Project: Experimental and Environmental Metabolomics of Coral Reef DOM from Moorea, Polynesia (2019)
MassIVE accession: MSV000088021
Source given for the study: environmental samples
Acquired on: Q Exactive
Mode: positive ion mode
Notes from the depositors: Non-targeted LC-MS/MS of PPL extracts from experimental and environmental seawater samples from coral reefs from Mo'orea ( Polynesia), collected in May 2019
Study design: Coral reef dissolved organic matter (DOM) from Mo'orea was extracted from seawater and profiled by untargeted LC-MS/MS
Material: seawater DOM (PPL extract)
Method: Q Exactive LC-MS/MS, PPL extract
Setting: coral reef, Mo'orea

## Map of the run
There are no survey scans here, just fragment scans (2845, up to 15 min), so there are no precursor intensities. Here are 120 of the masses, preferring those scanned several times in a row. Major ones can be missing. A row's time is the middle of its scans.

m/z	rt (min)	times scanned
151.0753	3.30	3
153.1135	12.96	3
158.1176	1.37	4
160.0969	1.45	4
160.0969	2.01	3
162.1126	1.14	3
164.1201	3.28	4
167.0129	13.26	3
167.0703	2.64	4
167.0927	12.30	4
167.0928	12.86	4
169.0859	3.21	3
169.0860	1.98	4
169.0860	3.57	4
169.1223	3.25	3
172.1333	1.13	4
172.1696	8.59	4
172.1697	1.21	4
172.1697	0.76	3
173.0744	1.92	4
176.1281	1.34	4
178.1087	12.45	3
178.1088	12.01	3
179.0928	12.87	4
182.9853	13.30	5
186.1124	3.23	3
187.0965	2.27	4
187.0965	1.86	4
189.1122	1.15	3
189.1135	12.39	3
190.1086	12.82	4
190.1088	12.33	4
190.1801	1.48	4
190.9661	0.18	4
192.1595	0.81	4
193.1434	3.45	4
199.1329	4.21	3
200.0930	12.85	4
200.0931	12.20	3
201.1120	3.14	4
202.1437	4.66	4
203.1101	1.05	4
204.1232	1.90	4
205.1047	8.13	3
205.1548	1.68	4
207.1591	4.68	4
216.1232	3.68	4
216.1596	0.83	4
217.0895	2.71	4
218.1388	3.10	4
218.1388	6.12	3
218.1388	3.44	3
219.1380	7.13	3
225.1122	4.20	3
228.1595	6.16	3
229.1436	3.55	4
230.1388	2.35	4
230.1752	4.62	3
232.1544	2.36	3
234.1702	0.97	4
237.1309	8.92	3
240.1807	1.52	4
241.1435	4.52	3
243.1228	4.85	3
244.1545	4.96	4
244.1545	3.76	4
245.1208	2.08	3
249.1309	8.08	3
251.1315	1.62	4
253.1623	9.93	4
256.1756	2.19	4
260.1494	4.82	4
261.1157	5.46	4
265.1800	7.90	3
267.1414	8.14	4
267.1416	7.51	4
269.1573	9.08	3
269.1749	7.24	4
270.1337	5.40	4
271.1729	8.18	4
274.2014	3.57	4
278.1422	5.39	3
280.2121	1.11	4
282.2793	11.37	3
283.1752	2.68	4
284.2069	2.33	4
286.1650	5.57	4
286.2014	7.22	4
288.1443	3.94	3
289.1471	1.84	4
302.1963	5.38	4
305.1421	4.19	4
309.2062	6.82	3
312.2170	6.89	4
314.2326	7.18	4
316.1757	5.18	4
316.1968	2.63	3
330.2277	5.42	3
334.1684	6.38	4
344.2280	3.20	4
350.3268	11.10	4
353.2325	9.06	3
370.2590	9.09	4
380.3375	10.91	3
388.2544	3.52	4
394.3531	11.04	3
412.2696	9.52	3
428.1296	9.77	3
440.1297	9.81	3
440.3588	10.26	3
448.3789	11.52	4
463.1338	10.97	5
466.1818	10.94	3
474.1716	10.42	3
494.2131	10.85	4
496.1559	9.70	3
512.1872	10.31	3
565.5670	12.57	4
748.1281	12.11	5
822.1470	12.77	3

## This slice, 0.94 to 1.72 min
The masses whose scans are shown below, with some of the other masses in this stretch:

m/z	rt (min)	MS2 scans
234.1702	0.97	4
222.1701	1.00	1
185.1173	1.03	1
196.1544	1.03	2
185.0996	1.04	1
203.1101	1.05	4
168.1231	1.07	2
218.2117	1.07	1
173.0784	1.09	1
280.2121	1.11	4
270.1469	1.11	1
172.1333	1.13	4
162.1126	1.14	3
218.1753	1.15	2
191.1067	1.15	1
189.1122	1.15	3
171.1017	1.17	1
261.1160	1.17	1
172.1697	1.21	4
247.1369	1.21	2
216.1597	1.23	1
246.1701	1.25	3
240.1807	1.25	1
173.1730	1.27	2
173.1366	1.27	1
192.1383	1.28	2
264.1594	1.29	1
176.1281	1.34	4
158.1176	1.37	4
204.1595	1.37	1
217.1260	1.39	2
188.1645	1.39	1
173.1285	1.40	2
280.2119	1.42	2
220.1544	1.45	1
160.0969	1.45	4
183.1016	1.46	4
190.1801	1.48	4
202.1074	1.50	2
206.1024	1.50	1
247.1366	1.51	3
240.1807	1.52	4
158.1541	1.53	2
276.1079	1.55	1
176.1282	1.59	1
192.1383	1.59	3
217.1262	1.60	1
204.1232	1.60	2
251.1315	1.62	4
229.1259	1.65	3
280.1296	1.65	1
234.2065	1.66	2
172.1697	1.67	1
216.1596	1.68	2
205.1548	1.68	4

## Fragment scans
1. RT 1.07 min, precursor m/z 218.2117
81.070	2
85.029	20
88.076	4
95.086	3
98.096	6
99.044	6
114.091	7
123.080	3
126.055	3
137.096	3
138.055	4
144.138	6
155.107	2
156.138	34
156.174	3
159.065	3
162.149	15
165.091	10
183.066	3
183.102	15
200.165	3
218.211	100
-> The ion is C12H28NO2+.
Peak formulas, by exact mass:
  m/z 218.211 precursor
  m/z 162.149 C8H20NO2+
  m/z 156.174 C10H22N+
  m/z 156.138 C9H18NO+
  m/z 144.138 C8H18NO+
  m/z 114.091 C6H12NO+
  m/z 98.096 C6H12N+
  m/z 95.086 C7H11+
  m/z 88.076 C4H10NO+
  m/z 81.070 C6H9+

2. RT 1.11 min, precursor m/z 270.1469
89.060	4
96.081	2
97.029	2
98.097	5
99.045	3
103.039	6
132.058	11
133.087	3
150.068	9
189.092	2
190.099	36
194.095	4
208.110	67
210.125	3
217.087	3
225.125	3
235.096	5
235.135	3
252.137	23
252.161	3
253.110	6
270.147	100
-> Precursor loses H2O to 252.137. Small ions: 98.097 C6H12N+, 89.060 C4H9O2+.

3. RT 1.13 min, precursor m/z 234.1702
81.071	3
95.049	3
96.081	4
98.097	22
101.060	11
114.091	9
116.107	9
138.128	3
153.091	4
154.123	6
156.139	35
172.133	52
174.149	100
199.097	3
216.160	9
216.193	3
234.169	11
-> The ion is C11H24NO4+.
Peak formulas, by exact mass:
  m/z 234.169 precursor
  m/z 216.160 C11H22NO3+
  m/z 174.149 C9H20NO2+
  m/z 172.133 C9H18NO2+
  m/z 156.139 C9H18NO+
  m/z 154.123 C9H16NO+
  m/z 153.091 C9H13O2+
  m/z 116.107 C6H14NO+
  m/z 114.091 C6H12NO+
  m/z 101.060 C5H9O2+
  m/z 98.097 C6H12N+
  m/z 96.081 C6H10N+

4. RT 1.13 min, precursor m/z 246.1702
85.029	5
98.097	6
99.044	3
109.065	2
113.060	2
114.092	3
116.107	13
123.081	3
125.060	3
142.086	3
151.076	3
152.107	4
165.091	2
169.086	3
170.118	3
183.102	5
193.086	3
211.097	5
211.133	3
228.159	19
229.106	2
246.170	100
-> The ion is C12H24NO4+.
Peak formulas, by exact mass:
  m/z 246.170 precursor
  m/z 228.159 C12H22NO3+
  m/z 211.133 C12H19O3+
  m/z 183.102 C10H15O3+
  m/z 170.118 C9H16NO2+
  m/z 169.086 C9H13O3+
  m/z 165.091 C10H13O2+
  m/z 152.107 C9H14NO+
  m/z 151.076 C9H11O2+
  m/z 142.086 C7H12NO2+
  m/z 125.060 C7H9O2+
  m/z 116.107 C6H14NO+
  m/z 114.092 C6H12NO+
  m/z 113.060 C6H9O2+
  m/z 109.065 C7H9O+
  m/z 99.044 C5H7O2+
  m/z 98.097 C6H12N+
  m/z 85.029 C4H5O2+

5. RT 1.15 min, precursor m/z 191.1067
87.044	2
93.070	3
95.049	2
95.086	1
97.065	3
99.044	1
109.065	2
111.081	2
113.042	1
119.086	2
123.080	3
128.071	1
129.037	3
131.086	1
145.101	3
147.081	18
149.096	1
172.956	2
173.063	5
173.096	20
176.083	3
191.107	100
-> The ion is C12H15O2+.
Peak formulas, by exact mass:
  m/z 191.107 precursor
  m/z 176.083 C11H12O2+•
  m/z 173.096 C12H13O+
  m/z 147.081 C10H11O+
  m/z 131.086 C10H11+
  m/z 119.086 C9H11+
  m/z 111.081 C7H11O+
  m/z 109.065 C7H9O+
  m/z 99.044 C5H7O2+
  m/z 97.065 C6H9O+
  m/z 95.086 C7H11+
  m/z 95.049 C6H7O+
  m/z 93.070 C7H9+
  m/z 87.044 C4H7O2+

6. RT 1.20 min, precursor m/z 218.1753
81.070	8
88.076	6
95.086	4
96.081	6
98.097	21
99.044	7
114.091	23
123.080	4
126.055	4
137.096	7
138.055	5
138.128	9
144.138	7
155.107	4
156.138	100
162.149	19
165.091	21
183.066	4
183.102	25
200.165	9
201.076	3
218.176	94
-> The ion is C11H24NO3+.
Peak formulas, by exact mass:
  m/z 218.176 precursor
  m/z 200.165 C11H22NO2+
  m/z 162.149 C8H20NO2+
  m/z 156.138 C9H18NO+
  m/z 144.138 C8H18NO+
  m/z 138.128 C9H16N+
  m/z 137.096 C9H13O+
  m/z 114.091 C6H12NO+
  m/z 99.044 C5H7O2+
  m/z 98.097 C6H12N+
  m/z 96.081 C6H10N+
  m/z 88.076 C4H10NO+
  m/z 81.070 C6H9+

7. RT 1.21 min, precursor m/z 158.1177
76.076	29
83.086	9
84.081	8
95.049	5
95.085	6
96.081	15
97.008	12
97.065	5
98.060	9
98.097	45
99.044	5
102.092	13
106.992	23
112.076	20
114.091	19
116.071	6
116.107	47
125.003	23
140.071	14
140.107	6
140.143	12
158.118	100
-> The ion is C8H16NO2+.
Peak formulas, by exact mass:
  m/z 158.118 precursor
  m/z 140.107 C8H14NO+
  m/z 116.107 C6H14NO+
  m/z 116.071 C5H10NO2+
  m/z 114.091 C6H12NO+
  m/z 112.076 C6H10NO+
  m/z 102.092 C5H12NO+
  m/z 99.044 C5H7O2+
  m/z 98.097 C6H12N+
  m/z 98.060 C5H8NO+
  m/z 97.065 C6H9O+
  m/z 96.081 C6H10N+
  m/z 95.085 C7H11+
  m/z 95.049 C6H7O+
  m/z 84.081 C5H10N+
  m/z 83.086 C6H11+
  m/z 76.076 C3H10NO+

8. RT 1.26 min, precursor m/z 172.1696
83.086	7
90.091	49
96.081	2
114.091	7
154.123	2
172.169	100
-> The ion is C10H22NO+.
Peak formulas, by exact mass:
  m/z 172.169 precursor
  m/z 114.091 C6H12NO+
  m/z 90.091 C4H12NO+
  m/z 83.086 C6H11+

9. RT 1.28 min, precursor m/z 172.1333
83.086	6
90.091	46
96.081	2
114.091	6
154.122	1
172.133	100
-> The ion is C9H18NO2+.
Peak formulas, by exact mass:
  m/z 172.133 precursor
  m/z 114.091 C6H12NO+
  m/z 90.091 C4H12NO+
  m/z 83.086 C6H11+

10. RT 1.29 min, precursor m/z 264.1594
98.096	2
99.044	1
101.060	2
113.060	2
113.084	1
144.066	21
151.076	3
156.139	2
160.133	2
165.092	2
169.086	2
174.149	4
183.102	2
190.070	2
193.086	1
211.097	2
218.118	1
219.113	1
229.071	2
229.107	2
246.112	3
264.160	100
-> Tentative composition C15H22NO3+.
Peak formulas, by exact mass:
  m/z 264.160 precursor
  m/z 218.118 C13H16NO2+
  m/z 193.086 C11H13O3+
  m/z 183.102 C10H15O3+
  m/z 169.086 C9H13O3+
  m/z 165.092 C10H13O2+
  m/z 160.133 C8H18NO2+
  m/z 156.139 C9H18NO+
  m/z 151.076 C9H11O2+
  m/z 144.066 C6H10NO3+
  m/z 113.060 C6H9O2+
  m/z 101.060 C5H9O2+
  m/z 99.044 C5H7O2+
  m/z 98.096 C6H12N+

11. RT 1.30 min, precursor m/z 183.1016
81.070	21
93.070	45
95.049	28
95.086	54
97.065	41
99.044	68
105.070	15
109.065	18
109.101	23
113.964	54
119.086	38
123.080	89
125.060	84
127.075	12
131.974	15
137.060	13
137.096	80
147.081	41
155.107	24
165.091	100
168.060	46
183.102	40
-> The ion is C10H15O3+.
Peak formulas, by exact mass:
  m/z 183.102 precursor
  m/z 165.091 C10H13O2+
  m/z 155.107 C9H15O2+
  m/z 147.081 C10H11O+
  m/z 137.096 C9H13O+
  m/z 137.060 C8H9O2+
  m/z 127.075 C7H11O2+
  m/z 125.060 C7H9O2+
  m/z 119.086 C9H11+
  m/z 109.101 C8H13+
  m/z 109.065 C7H9O+
  m/z 105.070 C8H9+
  m/z 99.044 C5H7O2+
  m/z 97.065 C6H9O+
  m/z 95.086 C7H11+
  m/z 95.049 C6H7O+
  m/z 93.070 C7H9+
  m/z 81.070 C6H9+

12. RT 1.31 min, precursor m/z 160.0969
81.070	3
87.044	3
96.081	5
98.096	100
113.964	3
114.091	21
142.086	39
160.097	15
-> C7H14NO3+; most likely C7H13NO3 as [M+H]+. No structure assigned.
Peak formulas, by exact mass:
  m/z 160.097 precursor
  m/z 142.086 C7H12NO2+
  m/z 114.091 C6H12NO+
  m/z 98.096 C6H12N+
  m/z 96.081 C6H10N+
Possible structures for C7H13NO3 [M+H]+ (probability):
  7-amino-3-oxoheptanoic acid, NCCCCC(=O)CC(=O)O 0.10
  other 0.90

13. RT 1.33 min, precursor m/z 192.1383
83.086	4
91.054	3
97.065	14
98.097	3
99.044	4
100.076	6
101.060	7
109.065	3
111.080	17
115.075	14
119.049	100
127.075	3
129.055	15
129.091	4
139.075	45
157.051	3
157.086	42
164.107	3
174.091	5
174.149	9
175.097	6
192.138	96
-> The ion is C12H18NO+.
Peak formulas, by exact mass:
  m/z 192.138 precursor
  m/z 119.049 C8H7O+
  m/z 111.080 C7H11O+
  m/z 100.076 C5H10NO+
  m/z 97.065 C6H9O+

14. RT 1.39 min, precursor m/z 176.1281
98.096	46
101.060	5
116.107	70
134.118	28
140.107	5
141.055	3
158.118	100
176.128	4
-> C8H18NO3+; most likely C8H17NO3 as [M+H]+. No structure assigned.
Peak formulas, by exact mass:
  m/z 176.128 precursor
  m/z 158.118 C8H16NO2+
  m/z 140.107 C8H14NO+
  m/z 134.118 C6H16NO2+
  m/z 116.107 C6H14NO+
  m/z 101.060 C5H9O2+
  m/z 98.096 C6H12N+
Possible structures for C8H17NO3 [M+H]+ (probability):
  N,N-bis(2-hydroxypropyl)acetamide, CC(=O)N(CC(C)O)CC(C)O 0.12
  other 0.88

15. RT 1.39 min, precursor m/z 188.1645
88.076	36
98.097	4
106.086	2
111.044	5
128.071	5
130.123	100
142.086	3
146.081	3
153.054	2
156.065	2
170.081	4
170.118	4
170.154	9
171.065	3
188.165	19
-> C10H22NO2+; most likely C10H21NO2 as [M+H]+. No structure assigned.
Peak formulas, by exact mass:
  m/z 188.165 precursor
  m/z 170.154 C10H20NO+
  m/z 130.123 C7H16NO+
  m/z 88.076 C4H10NO+

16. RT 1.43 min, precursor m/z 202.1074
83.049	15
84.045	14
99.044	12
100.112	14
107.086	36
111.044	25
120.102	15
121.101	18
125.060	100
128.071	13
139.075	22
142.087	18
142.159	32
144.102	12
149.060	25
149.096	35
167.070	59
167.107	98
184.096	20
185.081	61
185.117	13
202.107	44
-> The ion is C9H16NO4+.
Peak formulas, by exact mass:
  m/z 202.107 precursor
  m/z 185.081 C9H13O4+
  m/z 167.070 C9H11O3+
  m/z 149.060 C9H9O2+
  m/z 139.075 C8H11O2+
  m/z 125.060 C7H9O2+
  m/z 111.044 C6H7O2+
  m/z 107.086 C8H11+
  m/z 99.044 C5H7O2+
  m/z 83.049 C5H7O+

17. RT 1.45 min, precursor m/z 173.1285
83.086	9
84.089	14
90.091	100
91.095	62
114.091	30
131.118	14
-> C8H17N2O2+; most likely C8H16N2O2 as [M+H]+. No structure assigned.
Peak formulas, by exact mass:
  m/z 131.118 C6H15N2O+
  m/z 114.091 C6H12NO+
  m/z 90.091 C4H12NO+
  m/z 83.086 C6H11+

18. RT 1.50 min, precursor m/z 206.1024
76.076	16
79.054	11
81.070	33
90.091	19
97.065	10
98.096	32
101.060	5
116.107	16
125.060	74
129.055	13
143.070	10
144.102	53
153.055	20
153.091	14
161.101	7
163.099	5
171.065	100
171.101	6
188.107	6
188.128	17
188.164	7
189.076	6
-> The ion is C8H16NO5+.
Peak formulas, by exact mass:
  m/z 189.076 C8H13O5+
  m/z 171.065 C8H11O4+
  m/z 153.055 C8H9O3+
  m/z 143.070 C7H11O3+
  m/z 129.055 C6H9O3+
  m/z 125.060 C7H9O2+
  m/z 101.060 C5H9O2+
  m/z 97.065 C6H9O+
  m/z 81.070 C6H9+
  m/z 79.054 C6H7+

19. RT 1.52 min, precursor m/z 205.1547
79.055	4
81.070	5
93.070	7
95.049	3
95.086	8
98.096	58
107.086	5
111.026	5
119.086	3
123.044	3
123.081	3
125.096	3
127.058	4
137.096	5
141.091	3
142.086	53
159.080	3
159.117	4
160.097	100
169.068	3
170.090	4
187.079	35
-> The ion is C9H21N2O3+.
Peak formulas, by exact mass:
  m/z 160.097 C7H14NO3+
  m/z 142.086 C7H12NO2+
  m/z 107.086 C8H11+
  m/z 98.096 C6H12N+
  m/z 95.086 C7H11+
  m/z 93.070 C7H9+
  m/z 81.070 C6H9+

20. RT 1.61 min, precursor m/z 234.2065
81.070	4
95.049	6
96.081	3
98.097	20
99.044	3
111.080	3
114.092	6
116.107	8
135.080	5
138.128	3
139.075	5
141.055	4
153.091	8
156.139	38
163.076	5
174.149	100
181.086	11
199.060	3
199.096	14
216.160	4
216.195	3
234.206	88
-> C12H28NO3+; most likely C12H27NO3 as [M+H]+. No structure assigned. Class: Organooxygen compounds.
Peak formulas, by exact mass:
  m/z 234.206 precursor
  m/z 174.149 C9H20NO2+
  m/z 156.139 C9H18NO+
  m/z 116.107 C6H14NO+
  m/z 114.092 C6H12NO+
  m/z 98.097 C6H12N+
  m/z 95.049 C6H7O+
  m/z 81.070 C6H9+

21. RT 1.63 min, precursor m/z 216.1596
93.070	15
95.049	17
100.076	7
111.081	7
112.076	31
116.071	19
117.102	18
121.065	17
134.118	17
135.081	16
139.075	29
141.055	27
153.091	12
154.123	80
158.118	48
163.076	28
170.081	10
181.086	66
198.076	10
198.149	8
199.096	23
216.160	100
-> The ion is C11H22NO3+.
Peak formulas, by exact mass:
  m/z 216.160 precursor
  m/z 198.149 C11H20NO2+
  m/z 158.118 C8H16NO2+
  m/z 154.123 C9H16NO+
  m/z 153.091 C9H13O2+
  m/z 139.075 C8H11O2+
  m/z 134.118 C6H16NO2+
  m/z 121.065 C8H9O+
  m/z 116.071 C5H10NO2+
  m/z 112.076 C6H10NO+
  m/z 111.081 C7H11O+
  m/z 100.076 C5H10NO+
  m/z 95.049 C6H7O+
  m/z 93.070 C7H9+

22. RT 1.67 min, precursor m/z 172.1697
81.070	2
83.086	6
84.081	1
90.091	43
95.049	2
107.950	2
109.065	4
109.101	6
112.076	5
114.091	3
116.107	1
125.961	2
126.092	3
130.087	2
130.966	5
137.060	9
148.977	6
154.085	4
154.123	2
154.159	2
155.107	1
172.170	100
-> C10H22NO+; most likely C10H21NO as [M+H]+. No structure assigned.
Peak formulas, by exact mass:
  m/z 172.170 precursor
  m/z 114.091 C6H12NO+
  m/z 109.101 C8H13+
  m/z 90.091 C4H12NO+
  m/z 83.086 C6H11+

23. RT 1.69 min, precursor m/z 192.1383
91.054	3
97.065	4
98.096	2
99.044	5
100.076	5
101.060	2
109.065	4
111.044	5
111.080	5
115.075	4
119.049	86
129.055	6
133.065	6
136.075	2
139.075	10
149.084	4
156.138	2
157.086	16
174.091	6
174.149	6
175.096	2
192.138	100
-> The ion is C12H18NO+. Class: Benzene and substituted derivatives.
Peak formulas, by exact mass:
  m/z 192.138 precursor
  m/z 133.065 C9H9O+
  m/z 119.049 C8H7O+
  m/z 111.080 C7H11O+
  m/z 109.065 C7H9O+
  m/z 100.076 C5H10NO+
  m/z 97.065 C6H9O+

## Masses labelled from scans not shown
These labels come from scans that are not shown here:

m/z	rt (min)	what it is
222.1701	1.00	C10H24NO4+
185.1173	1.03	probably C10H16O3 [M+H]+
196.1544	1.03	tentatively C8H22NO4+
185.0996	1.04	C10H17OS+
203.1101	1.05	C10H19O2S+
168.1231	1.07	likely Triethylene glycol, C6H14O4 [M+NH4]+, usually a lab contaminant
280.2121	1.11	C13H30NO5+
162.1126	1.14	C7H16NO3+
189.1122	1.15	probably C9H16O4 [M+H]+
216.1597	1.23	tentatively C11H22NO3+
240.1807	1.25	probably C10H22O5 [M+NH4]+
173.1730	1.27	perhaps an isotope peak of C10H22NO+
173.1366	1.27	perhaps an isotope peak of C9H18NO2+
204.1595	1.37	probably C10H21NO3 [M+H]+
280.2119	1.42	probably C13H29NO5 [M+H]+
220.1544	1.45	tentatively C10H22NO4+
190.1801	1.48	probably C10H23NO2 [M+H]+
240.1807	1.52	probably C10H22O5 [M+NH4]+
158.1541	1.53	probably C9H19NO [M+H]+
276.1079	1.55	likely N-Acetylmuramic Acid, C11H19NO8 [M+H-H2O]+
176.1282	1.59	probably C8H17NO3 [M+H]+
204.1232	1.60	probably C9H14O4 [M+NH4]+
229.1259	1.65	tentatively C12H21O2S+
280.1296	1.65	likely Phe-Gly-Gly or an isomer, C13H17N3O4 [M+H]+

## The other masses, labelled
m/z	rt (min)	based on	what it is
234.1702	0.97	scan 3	C11H24NO4+
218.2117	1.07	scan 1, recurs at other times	C12H28NO2+ (perhaps background, or a peak's tail)
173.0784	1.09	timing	probably [M+Na]+ of the molecule that gives 168.1231 (likely Triethylene glycol), usually a lab contaminant
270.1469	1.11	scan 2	no label
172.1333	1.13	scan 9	C9H18NO2+
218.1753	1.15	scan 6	C11H24NO3+
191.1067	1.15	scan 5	C12H15O2+
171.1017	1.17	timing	probably [M+H-H2O]+ of the molecule that gives 189.1122 (C9H16O4)
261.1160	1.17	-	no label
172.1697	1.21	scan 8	C10H22NO+
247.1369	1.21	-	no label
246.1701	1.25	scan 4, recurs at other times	C12H24NO4+ (perhaps background, or a peak's tail)
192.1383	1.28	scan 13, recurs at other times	C12H18NO+ (perhaps background, or a peak's tail)
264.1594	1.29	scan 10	tentatively C15H22NO3+
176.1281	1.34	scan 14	probably C8H17NO3 [M+H]+
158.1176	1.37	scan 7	C8H16NO2+
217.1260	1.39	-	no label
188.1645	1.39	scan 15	probably C10H21NO2 [M+H]+
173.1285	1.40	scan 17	probably C8H16N2O2 [M+H]+
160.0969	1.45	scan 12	probably C7H13NO3 [M+H]+
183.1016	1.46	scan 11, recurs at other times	C10H15O3+ (perhaps background, or a peak's tail)
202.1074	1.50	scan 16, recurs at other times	C9H16NO4+ (perhaps background, or a peak's tail)
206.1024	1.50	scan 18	C8H16NO5+
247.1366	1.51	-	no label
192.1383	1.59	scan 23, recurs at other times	C12H18NO+ (perhaps background, or a peak's tail)
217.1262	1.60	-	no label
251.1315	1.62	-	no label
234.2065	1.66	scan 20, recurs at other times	probably C12H27NO3 [M+H]+ (perhaps background, or a peak's tail)
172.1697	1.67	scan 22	probably C10H21NO [M+H]+
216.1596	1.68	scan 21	C11H22NO3+
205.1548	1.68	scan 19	C9H21N2O3+

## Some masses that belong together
- At 1.07 min, 2 masses probably come from one molecule, likely Triethylene glycol (C6H14O4), usually a lab contaminant: 168.1231 [M+NH4]+ and 173.0784 [M+Na]+.
- At 1.15 min, 2 masses probably come from one molecule, C9H16O4: 189.1122 [M+H]+ and 171.1017 [M+H-H2O]+.